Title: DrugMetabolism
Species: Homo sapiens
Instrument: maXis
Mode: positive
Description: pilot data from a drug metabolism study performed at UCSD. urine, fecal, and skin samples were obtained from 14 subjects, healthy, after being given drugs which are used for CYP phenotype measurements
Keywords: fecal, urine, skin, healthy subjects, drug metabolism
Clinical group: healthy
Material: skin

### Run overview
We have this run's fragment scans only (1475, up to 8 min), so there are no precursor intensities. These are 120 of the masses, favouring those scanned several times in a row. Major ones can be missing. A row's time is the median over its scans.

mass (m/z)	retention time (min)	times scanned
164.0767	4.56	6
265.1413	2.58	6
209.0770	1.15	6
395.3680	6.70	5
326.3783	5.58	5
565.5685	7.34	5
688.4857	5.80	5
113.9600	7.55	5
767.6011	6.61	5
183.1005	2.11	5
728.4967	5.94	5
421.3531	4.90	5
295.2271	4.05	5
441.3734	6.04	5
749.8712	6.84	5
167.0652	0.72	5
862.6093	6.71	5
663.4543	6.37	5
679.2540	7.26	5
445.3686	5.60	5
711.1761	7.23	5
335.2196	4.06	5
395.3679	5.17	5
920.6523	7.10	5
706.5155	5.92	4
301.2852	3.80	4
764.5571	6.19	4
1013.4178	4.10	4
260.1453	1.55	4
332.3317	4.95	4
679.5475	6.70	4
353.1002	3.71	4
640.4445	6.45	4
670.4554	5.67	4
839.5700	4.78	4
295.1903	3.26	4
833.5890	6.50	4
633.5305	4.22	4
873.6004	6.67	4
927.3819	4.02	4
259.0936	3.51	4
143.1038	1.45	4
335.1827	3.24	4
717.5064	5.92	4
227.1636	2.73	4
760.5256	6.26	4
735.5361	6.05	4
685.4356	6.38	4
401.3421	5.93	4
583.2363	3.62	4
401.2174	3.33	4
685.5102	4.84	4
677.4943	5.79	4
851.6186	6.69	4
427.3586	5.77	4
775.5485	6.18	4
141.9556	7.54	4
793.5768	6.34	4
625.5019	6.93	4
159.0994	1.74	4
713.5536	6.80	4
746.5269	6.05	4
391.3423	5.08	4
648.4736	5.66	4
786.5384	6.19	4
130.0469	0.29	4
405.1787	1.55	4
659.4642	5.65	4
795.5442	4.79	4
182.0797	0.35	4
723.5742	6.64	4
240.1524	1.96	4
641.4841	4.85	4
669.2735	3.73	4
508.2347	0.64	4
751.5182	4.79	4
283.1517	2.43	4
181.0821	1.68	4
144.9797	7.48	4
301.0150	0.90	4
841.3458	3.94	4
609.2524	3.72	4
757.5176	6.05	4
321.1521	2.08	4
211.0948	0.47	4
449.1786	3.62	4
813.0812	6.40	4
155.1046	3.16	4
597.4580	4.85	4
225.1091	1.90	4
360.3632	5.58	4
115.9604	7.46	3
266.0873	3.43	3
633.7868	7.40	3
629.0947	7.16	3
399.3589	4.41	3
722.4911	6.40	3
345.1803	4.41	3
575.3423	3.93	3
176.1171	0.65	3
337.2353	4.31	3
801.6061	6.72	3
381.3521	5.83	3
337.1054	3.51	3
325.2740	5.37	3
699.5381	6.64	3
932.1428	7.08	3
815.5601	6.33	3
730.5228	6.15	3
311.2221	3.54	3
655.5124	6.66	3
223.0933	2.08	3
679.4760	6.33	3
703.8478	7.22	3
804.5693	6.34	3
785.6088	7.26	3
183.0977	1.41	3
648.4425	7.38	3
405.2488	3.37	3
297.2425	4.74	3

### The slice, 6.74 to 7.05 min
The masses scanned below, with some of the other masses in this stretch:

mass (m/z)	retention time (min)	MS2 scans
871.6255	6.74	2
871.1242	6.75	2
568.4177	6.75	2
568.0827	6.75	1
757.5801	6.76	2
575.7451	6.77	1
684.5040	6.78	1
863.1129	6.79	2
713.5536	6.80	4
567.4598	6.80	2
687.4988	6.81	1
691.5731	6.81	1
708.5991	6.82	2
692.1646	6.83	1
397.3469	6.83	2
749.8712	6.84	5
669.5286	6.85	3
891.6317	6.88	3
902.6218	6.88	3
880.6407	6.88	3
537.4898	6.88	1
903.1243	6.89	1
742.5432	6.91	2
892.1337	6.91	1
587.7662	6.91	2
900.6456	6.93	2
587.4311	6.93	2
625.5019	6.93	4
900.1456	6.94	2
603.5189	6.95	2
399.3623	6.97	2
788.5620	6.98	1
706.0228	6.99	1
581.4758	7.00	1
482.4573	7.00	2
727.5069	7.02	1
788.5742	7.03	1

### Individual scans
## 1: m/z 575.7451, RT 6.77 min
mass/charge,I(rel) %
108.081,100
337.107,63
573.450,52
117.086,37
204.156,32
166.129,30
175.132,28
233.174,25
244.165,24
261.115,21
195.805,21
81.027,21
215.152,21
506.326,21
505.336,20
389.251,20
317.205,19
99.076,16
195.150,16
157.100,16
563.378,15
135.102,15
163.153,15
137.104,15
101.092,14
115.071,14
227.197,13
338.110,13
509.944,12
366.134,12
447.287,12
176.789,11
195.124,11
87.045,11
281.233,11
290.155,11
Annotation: By mass alone: 163.153 C6H19N4O+, 108.081 C7H10N+, 87.045 C4H7O2+.

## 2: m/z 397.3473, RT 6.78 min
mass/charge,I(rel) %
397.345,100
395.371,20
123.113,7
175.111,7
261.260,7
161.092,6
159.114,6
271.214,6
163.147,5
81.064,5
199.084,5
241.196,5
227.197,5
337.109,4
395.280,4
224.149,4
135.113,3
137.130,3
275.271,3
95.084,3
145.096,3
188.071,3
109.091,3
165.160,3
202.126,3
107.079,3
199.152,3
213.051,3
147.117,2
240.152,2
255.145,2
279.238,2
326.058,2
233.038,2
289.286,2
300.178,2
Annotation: Composition C28H45O+; not identified further. This scan alone may not settle the call.

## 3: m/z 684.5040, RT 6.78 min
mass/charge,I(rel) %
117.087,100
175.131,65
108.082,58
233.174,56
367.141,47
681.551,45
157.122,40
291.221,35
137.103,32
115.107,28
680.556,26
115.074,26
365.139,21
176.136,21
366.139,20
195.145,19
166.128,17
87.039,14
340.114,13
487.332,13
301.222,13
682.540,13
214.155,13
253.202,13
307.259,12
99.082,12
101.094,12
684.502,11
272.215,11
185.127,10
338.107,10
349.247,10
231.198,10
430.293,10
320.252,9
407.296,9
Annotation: By mass alone: 108.082 C7H10N+.

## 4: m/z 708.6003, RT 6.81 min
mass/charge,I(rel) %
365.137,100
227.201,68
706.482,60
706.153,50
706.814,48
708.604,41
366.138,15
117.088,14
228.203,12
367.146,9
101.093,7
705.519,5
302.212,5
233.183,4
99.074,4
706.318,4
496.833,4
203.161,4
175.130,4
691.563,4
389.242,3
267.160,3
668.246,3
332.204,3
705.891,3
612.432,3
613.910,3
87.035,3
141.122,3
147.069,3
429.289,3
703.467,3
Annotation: Tentative composition C39H82NO9+.

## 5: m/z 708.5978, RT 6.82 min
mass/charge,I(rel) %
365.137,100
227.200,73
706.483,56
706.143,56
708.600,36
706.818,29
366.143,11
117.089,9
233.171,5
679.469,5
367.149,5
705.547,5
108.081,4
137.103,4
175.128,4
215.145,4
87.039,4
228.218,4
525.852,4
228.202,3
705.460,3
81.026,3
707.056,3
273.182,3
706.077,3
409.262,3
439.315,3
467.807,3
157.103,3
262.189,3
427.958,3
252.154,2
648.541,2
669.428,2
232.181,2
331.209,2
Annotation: Tentative composition C39H82NO9+.

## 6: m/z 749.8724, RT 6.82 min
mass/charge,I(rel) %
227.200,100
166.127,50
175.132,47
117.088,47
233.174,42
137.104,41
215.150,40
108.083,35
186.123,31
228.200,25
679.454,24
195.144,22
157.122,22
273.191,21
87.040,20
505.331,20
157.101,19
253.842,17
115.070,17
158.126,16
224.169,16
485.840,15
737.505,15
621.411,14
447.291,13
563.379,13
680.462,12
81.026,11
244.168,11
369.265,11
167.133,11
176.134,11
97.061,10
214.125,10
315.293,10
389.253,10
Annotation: By mass alone: 158.126 C7H16N3O+.

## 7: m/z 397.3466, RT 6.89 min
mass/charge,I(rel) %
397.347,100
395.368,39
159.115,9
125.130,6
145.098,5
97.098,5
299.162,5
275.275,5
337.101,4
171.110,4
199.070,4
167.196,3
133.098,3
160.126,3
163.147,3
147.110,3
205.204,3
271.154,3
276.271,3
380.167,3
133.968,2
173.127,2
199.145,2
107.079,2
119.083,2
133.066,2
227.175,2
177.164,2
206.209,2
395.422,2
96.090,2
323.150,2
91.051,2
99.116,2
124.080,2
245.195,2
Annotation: Composition C28H45O+; not identified further. This scan alone may not settle the call.

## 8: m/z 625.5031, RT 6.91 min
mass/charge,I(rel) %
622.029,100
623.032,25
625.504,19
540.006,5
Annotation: Tentative composition C35H70NaO7+. This ion alone may not settle the call. Much of the strong signal is not assigned to this ion.

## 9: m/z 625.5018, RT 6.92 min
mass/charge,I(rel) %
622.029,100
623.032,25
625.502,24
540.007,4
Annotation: Composition C35H70NaO7+; not identified further. This ion alone may not settle the call. Much of the strong signal is not assigned to this ion.

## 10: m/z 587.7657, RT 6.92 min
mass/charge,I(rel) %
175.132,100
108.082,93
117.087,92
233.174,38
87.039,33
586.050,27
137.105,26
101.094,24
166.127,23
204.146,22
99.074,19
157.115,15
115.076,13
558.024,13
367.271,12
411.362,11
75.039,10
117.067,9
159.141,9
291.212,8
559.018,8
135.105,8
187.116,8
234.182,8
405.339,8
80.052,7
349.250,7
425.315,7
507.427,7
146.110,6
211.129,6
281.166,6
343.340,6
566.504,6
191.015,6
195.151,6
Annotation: By mass alone: 115.076 C6H11O2+, 108.082 C7H10N+.

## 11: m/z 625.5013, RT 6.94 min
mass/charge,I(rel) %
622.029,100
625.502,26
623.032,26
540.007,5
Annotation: Tentative composition C35H70NaO7+. This ion alone may not settle the call. Much of the strong signal is not assigned to this ion.

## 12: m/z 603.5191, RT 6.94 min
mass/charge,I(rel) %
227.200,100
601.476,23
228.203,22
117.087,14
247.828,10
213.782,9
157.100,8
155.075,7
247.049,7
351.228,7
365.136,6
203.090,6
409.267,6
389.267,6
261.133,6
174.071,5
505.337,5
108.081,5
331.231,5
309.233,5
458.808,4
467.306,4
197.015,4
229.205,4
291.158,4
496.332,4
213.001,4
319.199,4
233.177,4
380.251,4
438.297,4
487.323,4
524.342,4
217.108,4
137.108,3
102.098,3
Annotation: [M+H]+ of C35H70O7; a weak lead is CCCCCCCCCCCCCOCCOCCOCCOCCOCCOC(=O)CCCCCCCCCCC or something close to it. This scan alone may not settle the call.
Assigned peaks:
- 157.100 C12H13+
- 203.090 C9H15O5+
- 227.200 C14H27O2+
- 261.133 C12H21O6+

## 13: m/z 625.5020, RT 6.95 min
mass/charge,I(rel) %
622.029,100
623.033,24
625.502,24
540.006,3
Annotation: Comes out with scan 12, and the two masses fit one molecule, C35H70O7, as [M+H]+ there and [M+Na]+ here. So this ion is probably C35H70NaO7+.

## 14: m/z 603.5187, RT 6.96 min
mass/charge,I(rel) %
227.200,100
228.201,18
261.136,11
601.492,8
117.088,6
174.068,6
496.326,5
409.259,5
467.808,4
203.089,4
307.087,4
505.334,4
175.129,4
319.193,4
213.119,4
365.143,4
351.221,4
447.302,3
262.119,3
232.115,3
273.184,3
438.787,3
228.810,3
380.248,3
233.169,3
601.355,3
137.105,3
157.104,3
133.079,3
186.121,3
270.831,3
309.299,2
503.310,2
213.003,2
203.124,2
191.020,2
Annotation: [M+H]+ of C35H70O7; a weak lead is CCCCCCCCCCCCCOCCOCCOCCOCCOCCOC(=O)CCCCCCCCCCC or something close to it. This scan alone may not settle the call.
Assigned peaks:
- 203.089 C9H15O5+
- 227.200 C14H27O2+

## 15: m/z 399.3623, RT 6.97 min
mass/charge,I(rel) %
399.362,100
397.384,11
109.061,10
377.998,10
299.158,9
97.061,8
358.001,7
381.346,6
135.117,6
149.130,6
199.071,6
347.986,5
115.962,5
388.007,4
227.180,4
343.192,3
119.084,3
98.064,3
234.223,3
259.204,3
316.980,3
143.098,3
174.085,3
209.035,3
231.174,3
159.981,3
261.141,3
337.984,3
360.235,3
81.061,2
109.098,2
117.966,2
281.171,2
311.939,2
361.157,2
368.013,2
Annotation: Tentative composition C28H47O+.

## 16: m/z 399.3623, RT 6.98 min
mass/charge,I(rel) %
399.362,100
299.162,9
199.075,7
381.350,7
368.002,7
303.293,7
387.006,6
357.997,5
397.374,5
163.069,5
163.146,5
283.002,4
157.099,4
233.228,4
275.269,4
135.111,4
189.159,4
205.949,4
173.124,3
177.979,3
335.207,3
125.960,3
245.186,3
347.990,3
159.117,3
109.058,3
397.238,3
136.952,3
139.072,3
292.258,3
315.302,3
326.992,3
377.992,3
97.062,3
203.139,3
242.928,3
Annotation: Tentative composition C28H47O+. This scan alone may not settle the call.

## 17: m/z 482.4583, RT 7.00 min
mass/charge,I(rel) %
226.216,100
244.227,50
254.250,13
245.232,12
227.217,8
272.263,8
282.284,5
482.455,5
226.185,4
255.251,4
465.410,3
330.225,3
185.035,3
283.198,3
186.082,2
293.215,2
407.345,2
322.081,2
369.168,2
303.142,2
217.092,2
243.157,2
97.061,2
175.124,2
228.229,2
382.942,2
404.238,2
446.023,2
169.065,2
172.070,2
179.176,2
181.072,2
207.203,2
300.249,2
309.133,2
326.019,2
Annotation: C30H60NO3+; most likely C30H59NO3 as [M+H]+. No structure assigned. This scan alone may not settle the call.
Assigned peaks:
- 226.216 C14H28NO+
- 244.227 C14H30NO2+
- 482.455 C30H60NO3+ (precursor)

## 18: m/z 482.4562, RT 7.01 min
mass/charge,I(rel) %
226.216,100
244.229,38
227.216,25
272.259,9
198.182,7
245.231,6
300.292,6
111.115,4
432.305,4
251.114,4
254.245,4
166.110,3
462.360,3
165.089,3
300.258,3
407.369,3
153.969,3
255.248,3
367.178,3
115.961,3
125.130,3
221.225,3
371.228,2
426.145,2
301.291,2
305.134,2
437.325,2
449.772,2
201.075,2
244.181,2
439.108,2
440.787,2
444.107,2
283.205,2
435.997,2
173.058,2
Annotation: C30H60NO3+; most likely C30H59NO3 as [M+H]+. No structure assigned. This scan alone may not settle the call.
Assigned peaks:
- 111.115 C8H15+
- 226.216 C14H28NO+
- 272.259 C16H34NO2+

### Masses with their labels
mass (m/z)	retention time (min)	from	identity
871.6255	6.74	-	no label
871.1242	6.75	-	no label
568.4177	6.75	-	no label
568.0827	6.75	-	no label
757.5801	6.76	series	probably an ethoxylated polymer, in a series 44.026 Da apart in neutral mass
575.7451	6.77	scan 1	no label
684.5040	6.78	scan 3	no label
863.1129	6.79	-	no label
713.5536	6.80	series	probably an ethoxylated polymer, in a series 44.026 Da apart in neutral mass
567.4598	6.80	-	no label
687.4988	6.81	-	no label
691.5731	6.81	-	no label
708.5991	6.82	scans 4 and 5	tentatively C39H82NO9+
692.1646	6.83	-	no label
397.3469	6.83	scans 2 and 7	probably C28H45O+
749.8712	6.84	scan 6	no label
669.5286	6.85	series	probably an ethoxylated polymer, in a series 44.026 Da apart in neutral mass
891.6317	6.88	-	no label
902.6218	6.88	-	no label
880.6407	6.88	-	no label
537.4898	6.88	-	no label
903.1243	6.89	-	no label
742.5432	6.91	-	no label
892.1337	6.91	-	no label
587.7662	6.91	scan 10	no label
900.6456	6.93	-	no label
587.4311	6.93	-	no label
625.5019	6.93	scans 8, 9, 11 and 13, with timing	probably [M+Na]+ of the molecule that gives 603.5189 (C35H70O7), usually a lab contaminant
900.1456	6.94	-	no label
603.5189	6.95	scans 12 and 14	tentatively CCCCCCCCCCCCCOCCOCCOCCOCCOCCOC(=O)CCCCCCCCCCC or an isomer, C35H70O7 [M+H]+, usually a lab contaminant
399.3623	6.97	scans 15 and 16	tentatively C28H47O+
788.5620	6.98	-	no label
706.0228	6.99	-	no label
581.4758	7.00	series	probably an ethoxylated polymer, in a series 44.026 Da apart in neutral mass
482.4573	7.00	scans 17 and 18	probably C30H59NO3 [M+H]+
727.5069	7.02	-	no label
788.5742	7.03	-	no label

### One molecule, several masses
- At 6.95 min, 2 masses probably come from one molecule, tentatively CCCCCCCCCCCCCOCCOCCOCCOCCOCCOC(=O)CCCCCCCCCCC or an isomer (C35H70O7), usually a lab contaminant: 603.5189 [M+H]+ and 625.5019 [M+Na]+.